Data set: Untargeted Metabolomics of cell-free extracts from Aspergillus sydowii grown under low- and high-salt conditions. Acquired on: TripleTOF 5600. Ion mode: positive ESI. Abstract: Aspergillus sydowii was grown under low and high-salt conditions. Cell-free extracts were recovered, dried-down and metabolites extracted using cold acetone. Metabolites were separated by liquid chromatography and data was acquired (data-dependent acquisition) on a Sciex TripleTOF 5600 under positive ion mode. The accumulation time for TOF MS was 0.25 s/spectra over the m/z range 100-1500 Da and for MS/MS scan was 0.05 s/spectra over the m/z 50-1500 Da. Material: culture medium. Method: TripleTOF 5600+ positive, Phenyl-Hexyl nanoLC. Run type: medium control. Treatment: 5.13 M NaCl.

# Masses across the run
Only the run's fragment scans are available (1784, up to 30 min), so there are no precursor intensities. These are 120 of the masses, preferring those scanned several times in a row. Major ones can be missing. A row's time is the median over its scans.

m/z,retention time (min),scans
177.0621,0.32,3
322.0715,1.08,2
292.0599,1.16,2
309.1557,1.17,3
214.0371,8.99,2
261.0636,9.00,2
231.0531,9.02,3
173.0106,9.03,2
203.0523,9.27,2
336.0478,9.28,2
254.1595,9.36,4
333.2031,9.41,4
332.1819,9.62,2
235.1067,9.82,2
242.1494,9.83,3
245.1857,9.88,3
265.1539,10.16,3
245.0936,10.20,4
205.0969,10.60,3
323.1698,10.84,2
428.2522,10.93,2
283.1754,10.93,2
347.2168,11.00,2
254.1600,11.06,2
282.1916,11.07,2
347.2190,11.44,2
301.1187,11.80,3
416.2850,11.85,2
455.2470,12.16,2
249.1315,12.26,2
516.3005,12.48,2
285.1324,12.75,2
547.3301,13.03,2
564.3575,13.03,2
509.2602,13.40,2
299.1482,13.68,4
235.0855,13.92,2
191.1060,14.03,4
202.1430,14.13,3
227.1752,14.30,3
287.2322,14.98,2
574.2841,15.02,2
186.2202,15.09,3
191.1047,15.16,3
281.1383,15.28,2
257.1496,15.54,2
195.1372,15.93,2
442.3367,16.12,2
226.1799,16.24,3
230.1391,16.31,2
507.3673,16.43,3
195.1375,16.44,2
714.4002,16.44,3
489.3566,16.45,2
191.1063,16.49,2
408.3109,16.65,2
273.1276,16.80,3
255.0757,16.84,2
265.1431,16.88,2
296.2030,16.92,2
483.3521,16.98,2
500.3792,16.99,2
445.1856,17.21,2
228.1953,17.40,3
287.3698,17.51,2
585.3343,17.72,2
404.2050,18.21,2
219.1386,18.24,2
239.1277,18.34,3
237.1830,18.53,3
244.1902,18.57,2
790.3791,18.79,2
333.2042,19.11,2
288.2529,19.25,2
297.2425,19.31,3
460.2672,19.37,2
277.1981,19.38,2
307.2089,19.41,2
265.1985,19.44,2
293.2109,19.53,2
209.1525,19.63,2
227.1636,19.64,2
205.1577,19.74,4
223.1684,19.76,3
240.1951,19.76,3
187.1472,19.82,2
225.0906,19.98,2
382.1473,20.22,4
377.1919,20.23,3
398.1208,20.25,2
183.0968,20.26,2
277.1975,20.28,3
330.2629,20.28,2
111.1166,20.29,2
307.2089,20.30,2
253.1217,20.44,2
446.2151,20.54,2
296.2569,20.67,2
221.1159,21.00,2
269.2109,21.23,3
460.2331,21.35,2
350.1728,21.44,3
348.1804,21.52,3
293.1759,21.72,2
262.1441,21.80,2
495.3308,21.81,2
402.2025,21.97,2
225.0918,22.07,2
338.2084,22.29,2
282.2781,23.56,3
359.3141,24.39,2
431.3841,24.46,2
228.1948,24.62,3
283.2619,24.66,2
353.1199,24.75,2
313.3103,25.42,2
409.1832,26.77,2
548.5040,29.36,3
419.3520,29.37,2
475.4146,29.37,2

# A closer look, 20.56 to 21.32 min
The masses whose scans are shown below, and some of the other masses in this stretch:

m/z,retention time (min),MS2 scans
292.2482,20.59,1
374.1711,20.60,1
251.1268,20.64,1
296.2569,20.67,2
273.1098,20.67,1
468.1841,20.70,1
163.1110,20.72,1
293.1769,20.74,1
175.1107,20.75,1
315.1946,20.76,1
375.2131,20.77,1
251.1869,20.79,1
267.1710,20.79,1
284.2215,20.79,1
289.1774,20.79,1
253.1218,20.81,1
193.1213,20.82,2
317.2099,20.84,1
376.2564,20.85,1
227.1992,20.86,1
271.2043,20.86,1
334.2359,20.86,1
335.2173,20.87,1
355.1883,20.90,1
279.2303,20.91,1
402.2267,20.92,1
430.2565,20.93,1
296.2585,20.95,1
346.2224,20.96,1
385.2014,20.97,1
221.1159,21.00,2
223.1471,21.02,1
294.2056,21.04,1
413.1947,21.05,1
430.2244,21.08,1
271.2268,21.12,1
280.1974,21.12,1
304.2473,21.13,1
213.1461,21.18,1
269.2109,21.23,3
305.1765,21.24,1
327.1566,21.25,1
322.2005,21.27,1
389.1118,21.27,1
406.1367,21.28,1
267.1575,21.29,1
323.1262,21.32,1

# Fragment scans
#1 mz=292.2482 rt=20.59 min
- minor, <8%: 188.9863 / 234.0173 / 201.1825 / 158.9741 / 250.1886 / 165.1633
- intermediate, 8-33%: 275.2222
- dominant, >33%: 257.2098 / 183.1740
Likely the lipid MG 12:0 (C15H30O4, [M+NH4]+). Estimated probability 0.78.
Annotated peaks:
  m/z 275.2222 C15H31O4+ (NH3 lost)
  m/z 257.2098 C15H29O3+ (H2O + NH3 lost)
  m/z 183.1740 C12H23O+

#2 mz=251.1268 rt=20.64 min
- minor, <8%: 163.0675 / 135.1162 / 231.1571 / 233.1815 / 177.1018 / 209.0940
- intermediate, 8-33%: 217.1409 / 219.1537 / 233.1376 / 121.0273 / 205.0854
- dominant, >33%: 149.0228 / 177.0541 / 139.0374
Likely formula C14H18O4 ([M+H]+, ion C14H19O4+). Estimated probability 0.92. Likely class: Benzene and substituted derivatives.
Annotated peaks:
  m/z 205.0854 C12H13O3+ (C2H6O lost)
  m/z 177.0541 C10H9O3+ (C4H10O lost)
  m/z 149.0228 C8H5O3+
  m/z 139.0374 C7H7O3+
  m/z 135.1162 C10H15+
  m/z 121.0273 C7H5O2+

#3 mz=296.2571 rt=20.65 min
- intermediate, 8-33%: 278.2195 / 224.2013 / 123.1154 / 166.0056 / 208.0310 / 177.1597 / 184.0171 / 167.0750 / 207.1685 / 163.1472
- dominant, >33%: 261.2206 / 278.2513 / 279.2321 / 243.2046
Likely formula C18H33NO2 ([M+H]+, ion C18H34NO2+).

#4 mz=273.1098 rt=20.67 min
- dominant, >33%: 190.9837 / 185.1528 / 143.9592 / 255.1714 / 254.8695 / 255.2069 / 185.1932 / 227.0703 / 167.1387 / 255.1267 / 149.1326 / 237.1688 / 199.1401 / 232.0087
Comes out with scan 2, and together they fit one molecule, C14H18O4, as [M+H]+ there and [M+Na]+ here. Going by this scan only: Fragments with one fitting formula: 149.1326 C11H17+.

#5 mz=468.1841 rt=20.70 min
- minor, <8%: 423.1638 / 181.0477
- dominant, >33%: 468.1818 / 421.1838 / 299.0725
Unknown.

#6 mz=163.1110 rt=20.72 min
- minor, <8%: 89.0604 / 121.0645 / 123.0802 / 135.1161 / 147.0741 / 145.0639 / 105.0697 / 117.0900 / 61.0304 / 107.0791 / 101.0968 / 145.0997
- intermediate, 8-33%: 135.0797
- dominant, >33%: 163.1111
Composition C11H15O+; not identified further. Estimated probability 1.00.
Annotated peaks:
  m/z 163.1111 C11H15O+ precursor
  m/z 145.0997 C11H13+ (H2O lost)
  m/z 135.1161 C10H15+ (CO lost)
  m/z 135.0797 C9H11O+ (C2H4 lost)
  m/z 123.0802 C8H11O+ (C3H4 lost)
  m/z 121.0645 C8H9O+ (C3H6 lost)
  m/z 105.0697 C8H9+ (C3H6O lost)

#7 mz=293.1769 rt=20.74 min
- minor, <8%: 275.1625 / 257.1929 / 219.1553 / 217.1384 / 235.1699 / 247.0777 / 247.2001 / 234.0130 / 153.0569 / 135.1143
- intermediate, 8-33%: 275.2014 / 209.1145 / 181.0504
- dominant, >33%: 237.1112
Likely formula C17H24O4 ([M+H]+, ion C17H25O4+). A better scan would help confirm this. Estimated probability 0.74.
Annotated peaks:
  m/z 275.1625 C17H23O3+ (H2O lost)
  m/z 237.1112 C13H17O4+ (C4H8 lost)
  m/z 235.1699 C15H23O2+ (C2H2O2 lost)
  m/z 181.0504 C9H9O4+

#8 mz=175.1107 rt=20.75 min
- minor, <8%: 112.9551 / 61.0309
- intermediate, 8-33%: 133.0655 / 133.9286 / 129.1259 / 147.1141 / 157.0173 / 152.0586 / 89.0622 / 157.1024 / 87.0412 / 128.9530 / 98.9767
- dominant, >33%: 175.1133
Ion formula probably C12H15O+. Another ion of the same compound would help confirm this.

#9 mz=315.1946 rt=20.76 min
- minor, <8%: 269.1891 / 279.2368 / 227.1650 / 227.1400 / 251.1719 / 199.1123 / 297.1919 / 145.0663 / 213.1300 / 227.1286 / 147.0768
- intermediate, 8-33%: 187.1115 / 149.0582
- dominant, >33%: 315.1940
Tentatively CC(C)c1ccc2c(c1)C(=O)CC1C(C)(C(=O)O)CCCC21C (C20H26O3, [M+H]+). Estimated probability 0.66. Likely class: Prenol lipids.
Annotated peaks:
  m/z 315.1940 C20H27O3+ precursor
  m/z 269.1891 C19H25O+ (CH2O2 lost)
  m/z 227.1650 C13H23O3+ (C7H4 lost)
  m/z 199.1123 C14H15O+
  m/z 187.1115 C13H15O+
  m/z 149.0582 C9H9O2+
  m/z 145.0663 C10H9O+
Chance of each structure for C20H26O3 [M+H]+:
  CC(C)c1ccc2c(c1)C(=O)CC1C(C)(C(=O)O)CCCC21C (66%)
  CC(C)c1ccc2c(c1)CC(=O)C1C(C)(C(=O)O)CCCC21C (5%)
  CC(C)c1ccc2c(c1)C(=O)CC1(C)C(C(=O)O)CCCC21C (4%)
  CC(C)c1ccc2c(c1)C(=O)CC1C(C)(OC=O)CCCC21C (3%)
  none of these (22%)

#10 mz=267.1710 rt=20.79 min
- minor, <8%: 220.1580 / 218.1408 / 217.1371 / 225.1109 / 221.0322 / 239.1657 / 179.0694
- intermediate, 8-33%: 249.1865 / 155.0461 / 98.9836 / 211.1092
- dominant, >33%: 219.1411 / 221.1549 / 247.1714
Composition C12H28O4P+; not identified further. Some main peaks are unassigned, so the spectrum may be mixed.

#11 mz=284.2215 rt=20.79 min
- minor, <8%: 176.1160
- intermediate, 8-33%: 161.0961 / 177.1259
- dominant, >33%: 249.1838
Likely formula C16H26O3 ([M+NH4]+, ion C16H30NO3+). Estimated probability 0.82.
Annotated peaks:
  m/z 249.1838 C16H25O2+ (H2O + NH3 lost)

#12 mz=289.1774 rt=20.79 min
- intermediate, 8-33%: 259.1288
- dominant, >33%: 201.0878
Comes out with scan 11, and the two masses fit one molecule, C16H26O3, as [M+NH4]+ there and [M+Na]+ here. The ion is then C16H26NaO3+.
Annotated peaks:
  m/z 259.1288 C14H20NaO3+ (C2H6 lost)
  m/z 201.0878 C11H14NaO2+ (C5H12O lost)

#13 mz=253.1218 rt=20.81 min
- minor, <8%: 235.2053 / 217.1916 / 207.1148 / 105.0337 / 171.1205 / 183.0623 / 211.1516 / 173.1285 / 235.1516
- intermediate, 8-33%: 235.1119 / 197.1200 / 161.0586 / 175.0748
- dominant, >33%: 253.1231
Ion formula probably C17H17O2+. Estimated probability 0.84.
Annotated peaks:
  m/z 253.1231 C17H17O2+ precursor
  m/z 235.1119 C17H15O+ (H2O lost)
  m/z 207.1148 C16H15+ (CH2O2 lost)
  m/z 175.0748 C11H11O2+ (C6H6 lost)
  m/z 161.0586 C10H9O2+ (C7H8 lost)
  m/z 105.0337 C7H5O+

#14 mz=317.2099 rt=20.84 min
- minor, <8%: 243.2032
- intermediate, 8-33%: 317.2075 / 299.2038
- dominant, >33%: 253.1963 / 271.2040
Likely formula C20H28O3 ([M+H]+, ion C20H29O3+). Estimated probability 0.80.
Annotated peaks:
  m/z 317.2075 C20H29O3+ precursor
  m/z 271.2040 C19H27O+ (CH2O2 lost)
  m/z 253.1963 C19H25+ (CH2O2 + H2O lost)

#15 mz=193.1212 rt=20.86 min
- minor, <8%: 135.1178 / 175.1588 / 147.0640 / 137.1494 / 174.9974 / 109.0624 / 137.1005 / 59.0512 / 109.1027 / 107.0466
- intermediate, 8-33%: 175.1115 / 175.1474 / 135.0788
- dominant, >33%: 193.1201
Precursor loses H2O to 175.1115. Fragments with one fitting formula: 109.1027 C8H13+.

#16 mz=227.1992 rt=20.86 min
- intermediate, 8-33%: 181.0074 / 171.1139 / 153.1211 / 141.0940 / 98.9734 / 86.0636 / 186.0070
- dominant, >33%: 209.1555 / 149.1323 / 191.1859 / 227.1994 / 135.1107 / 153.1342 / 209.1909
Composition C14H27O2+; not identified further. A better scan would help confirm this.

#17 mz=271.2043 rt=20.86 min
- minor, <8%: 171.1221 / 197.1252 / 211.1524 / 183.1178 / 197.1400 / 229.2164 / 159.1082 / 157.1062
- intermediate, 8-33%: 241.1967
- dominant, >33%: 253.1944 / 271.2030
Ion formula probably C19H27O+. May be an in-source fragment. Estimated probability 0.79.
Annotated peaks:
  m/z 271.2030 C19H27O+ precursor
  m/z 253.1944 C19H25+ (H2O lost)
  m/z 241.1967 C18H25+ (CH2O lost)
  m/z 183.1178 C14H15+ (C5H12O lost)

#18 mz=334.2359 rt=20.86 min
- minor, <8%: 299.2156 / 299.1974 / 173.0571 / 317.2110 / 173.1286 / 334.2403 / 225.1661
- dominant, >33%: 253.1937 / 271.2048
Comes out with scan 14, and together they fit one molecule, C20H28O3, as [M+H]+ there and [M+NH4]+ here. The ion is then C20H32NO3+.
Annotated peaks:
  m/z 334.2403 C20H32NO3+ precursor
  m/z 317.2110 C20H29O3+ (NH3 lost)
  m/z 271.2048 C19H27O+ (CH5NO2 lost)
  m/z 253.1937 C19H25+

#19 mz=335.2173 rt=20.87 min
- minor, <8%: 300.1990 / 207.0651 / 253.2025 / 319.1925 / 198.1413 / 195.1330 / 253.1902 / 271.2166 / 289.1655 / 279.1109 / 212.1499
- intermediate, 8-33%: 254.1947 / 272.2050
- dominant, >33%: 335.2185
Ion formula probably C18H32NaO4+. Another ion of the same compound would help confirm this.

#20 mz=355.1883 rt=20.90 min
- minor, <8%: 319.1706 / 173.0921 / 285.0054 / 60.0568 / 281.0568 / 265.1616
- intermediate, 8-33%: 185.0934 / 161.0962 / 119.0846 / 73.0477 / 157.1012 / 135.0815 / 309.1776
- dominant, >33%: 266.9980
Reads as siloxane background ion. Estimated probability 0.95.

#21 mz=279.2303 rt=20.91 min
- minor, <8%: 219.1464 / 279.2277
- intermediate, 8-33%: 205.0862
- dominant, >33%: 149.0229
Composition C18H31O2+; not identified further. A better scan would help confirm this. Some main peaks are unassigned, so the spectrum may be mixed.

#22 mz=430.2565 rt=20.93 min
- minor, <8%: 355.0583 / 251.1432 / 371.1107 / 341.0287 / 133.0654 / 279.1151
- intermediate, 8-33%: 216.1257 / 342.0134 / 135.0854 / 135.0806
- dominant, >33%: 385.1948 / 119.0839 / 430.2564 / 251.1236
Likely formula C18H37O8P ([M+NH4]+, ion C18H41NO8P+). Another ion of the same compound would help confirm this. Estimated probability 0.79.
Annotated peaks:
  m/z 430.2564 C18H41NO8P+ precursor
  m/z 385.1948 C16H34O8P+ (C2H7N lost)
  m/z 135.0806 C9H11O+
  m/z 133.0654 C9H9O+
  m/z 119.0839 C9H11+

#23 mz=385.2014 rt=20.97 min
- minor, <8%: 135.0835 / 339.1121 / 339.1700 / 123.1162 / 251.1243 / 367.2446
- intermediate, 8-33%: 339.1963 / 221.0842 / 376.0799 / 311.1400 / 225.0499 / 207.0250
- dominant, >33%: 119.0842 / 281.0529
Ion formula probably C23H29O5+. Another ion of the same compound would help confirm this. Estimated probability 0.81.
Annotated peaks:
  m/z 339.1963 C22H27O3+ (CH2O2 lost)
  m/z 123.1162 C9H15+
  m/z 119.0842 C9H11+

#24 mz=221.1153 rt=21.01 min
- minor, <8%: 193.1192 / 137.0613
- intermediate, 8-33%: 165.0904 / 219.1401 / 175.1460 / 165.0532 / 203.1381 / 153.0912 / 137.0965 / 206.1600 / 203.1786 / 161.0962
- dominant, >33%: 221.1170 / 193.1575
Ion formula probably C13H17O3+.

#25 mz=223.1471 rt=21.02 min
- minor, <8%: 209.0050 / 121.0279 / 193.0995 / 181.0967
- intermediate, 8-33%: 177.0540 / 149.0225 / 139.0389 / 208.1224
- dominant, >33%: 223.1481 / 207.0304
Reads as siloxane background ion. Estimated probability 0.95.

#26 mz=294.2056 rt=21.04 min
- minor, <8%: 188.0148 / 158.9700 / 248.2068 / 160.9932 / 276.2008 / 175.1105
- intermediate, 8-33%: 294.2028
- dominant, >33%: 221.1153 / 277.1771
Formula candidates: C17H28NO3+ 0.87. Under C17H28NO3+: fragments: 277.1771 C17H25O3+, 221.1153 C13H17O3+.

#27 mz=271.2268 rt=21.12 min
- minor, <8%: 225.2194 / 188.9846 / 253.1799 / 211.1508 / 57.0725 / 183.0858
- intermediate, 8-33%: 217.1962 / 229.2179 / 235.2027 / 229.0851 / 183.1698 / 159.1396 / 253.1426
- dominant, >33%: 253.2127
Likely formula C16H30O3 ([M+H]+, ion C16H31O3+).

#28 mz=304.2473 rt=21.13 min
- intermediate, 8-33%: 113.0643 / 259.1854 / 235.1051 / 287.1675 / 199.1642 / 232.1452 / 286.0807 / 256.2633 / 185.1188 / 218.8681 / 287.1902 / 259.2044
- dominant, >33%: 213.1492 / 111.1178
Ion formula probably C16H34NO4+. Another ion of the same compound would help confirm this.

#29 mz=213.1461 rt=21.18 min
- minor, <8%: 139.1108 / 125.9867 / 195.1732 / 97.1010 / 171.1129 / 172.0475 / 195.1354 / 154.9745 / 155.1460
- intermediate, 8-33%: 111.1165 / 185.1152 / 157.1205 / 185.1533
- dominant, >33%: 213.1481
Composition C12H21O3+; not identified further. A better scan would help confirm this.

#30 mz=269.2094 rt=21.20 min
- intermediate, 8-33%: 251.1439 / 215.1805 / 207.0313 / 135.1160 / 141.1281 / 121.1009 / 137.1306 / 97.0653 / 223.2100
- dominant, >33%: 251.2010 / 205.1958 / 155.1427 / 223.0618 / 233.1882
Ion formula probably C16H29O3+. Estimated probability 0.86.
Annotated peaks:
  m/z 251.2010 C16H27O2+ (H2O lost)
  m/z 233.1882 C16H25O+ (2 H2O lost)
  m/z 215.1805 C16H23+ (3 H2O lost)
  m/z 205.1958 C15H25+ (CH2O2 + H2O lost)
  m/z 155.1427 C10H19O+
  m/z 141.1281 C9H17O+
  m/z 135.1160 C10H15+
  m/z 121.1009 C9H13+
  m/z 97.0653 C6H9O+

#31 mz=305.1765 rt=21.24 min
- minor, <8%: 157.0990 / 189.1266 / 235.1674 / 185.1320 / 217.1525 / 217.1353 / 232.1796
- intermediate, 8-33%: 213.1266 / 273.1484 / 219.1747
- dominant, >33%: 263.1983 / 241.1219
Ion formula probably C18H25O4+. A better scan would help confirm this.

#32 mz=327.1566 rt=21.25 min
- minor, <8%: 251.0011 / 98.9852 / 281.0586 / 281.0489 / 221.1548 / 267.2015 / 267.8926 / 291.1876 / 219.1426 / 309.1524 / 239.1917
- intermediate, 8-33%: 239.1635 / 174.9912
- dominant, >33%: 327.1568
Composition C18H24NaO4+; not identified further. Another ion of the same compound would help confirm this.

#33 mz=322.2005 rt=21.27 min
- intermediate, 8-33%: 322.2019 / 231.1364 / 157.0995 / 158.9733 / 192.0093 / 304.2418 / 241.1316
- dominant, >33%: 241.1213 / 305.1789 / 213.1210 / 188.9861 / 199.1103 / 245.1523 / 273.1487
Ion formula probably C18H28NO4+. A better scan would help confirm this. Some main peaks are unassigned, so the spectrum may be mixed.

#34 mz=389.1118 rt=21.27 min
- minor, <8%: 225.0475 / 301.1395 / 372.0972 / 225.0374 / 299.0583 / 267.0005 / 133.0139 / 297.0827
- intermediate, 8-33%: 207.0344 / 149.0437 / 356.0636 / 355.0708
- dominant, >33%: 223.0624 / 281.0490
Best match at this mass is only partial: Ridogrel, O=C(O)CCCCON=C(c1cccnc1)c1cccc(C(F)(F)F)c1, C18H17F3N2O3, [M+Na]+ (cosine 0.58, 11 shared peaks).

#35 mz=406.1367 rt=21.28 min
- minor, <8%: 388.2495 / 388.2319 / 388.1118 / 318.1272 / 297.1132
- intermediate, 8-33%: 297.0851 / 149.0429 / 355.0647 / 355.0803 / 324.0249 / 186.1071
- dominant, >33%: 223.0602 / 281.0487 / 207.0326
Reads as siloxane background ion. Estimated probability 0.95.

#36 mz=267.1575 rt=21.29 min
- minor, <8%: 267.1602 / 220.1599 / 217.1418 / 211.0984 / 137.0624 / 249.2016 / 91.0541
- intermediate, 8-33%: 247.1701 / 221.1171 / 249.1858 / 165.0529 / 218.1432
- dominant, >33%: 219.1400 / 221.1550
Likely formula C15H22O4 ([M+H]+, ion C15H23O4+). Estimated probability 0.75.
Annotated peaks:
  m/z 267.1602 C15H23O4+ precursor
  m/z 221.1550 C14H21O2+ (CH2O2 lost)
  m/z 221.1171 C13H17O3+ (C2H6O lost)
  m/z 219.1400 C14H19O2+ (CH4O2 lost)
  m/z 217.1418 C11H21O4+ (C4H2 lost)
  m/z 211.0984 C11H15O4+ (C4H8 lost)
  m/z 165.0529 C9H9O3+

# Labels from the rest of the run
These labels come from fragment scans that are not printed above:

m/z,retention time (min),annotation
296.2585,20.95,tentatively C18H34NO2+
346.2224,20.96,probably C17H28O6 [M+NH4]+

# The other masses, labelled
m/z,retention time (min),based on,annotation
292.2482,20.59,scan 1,"likely MG 12:0, C15H30O4 [M+NH4]+"
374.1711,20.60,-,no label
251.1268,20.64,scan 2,probably C14H18O4 [M+H]+
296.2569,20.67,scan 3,probably C18H33NO2 [M+H]+
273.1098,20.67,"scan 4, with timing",probably [M+Na]+ of the molecule that gives 251.1268 (C14H18O4)
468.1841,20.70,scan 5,no label
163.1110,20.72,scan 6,C11H15O+
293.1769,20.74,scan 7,probably C17H24O4 [M+H]+
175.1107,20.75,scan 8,tentatively C12H15O+
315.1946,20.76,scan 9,"tentatively CC(C)c1ccc2c(c1)C(=O)CC1C(C)(C(=O)O)CCCC21C, C20H26O3 [M+H]+"
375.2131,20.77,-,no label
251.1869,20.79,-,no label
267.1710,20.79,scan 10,probably C12H28O4P+ (the spectrum may be mixed)
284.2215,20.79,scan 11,probably C16H26O3 [M+NH4]+
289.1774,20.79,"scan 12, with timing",probably [M+Na]+ of the molecule that gives 284.2215 (C16H26O3)
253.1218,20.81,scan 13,tentatively C17H17O2+
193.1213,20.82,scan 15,no label
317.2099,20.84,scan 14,probably C20H28O3 [M+H]+
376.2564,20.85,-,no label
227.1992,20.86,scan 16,probably C14H27O2+
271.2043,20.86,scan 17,tentatively C19H27O+
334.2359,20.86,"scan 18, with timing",probably [M+NH4]+ of the molecule that gives 317.2099 (C20H28O3)
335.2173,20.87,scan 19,tentatively C18H32NaO4+
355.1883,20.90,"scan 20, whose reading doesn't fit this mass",no label
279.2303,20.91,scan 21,probably C18H31O2+ (the spectrum may be mixed)
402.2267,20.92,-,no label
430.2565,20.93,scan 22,probably C18H37O8P [M+NH4]+
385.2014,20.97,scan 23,tentatively C23H29O5+
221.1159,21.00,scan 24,tentatively C13H17O3+
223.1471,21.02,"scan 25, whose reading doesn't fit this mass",no label
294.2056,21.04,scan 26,no label
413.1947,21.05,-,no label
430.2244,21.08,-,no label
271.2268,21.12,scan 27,probably C16H30O3 [M+H]+
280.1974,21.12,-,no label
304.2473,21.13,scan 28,tentatively C16H34NO4+
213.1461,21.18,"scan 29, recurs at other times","probably C12H21O3+ (perhaps background, or a peak's tail)"
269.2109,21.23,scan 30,tentatively C16H29O3+
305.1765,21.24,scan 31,tentatively C18H25O4+
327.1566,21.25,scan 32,probably C18H24NaO4+
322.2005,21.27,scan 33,tentatively C18H28NO4+ (the spectrum may be mixed)
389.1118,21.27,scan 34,no label
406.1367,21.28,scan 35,probably a siloxane background ion
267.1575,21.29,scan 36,probably C15H22O4 [M+H]+
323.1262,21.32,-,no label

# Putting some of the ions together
- At 20.64 min, 2 masses probably come from one molecule, C14H18O4: 251.1268 [M+H]+ and 273.1098 [M+Na]+.
- At 20.79 min, 2 masses probably come from one molecule, C16H26O3: 284.2215 [M+NH4]+ and 289.1774 [M+Na]+.
- At 20.84 min, 2 masses probably come from one molecule, C20H28O3: 317.2099 [M+H]+ and 334.2359 [M+NH4]+.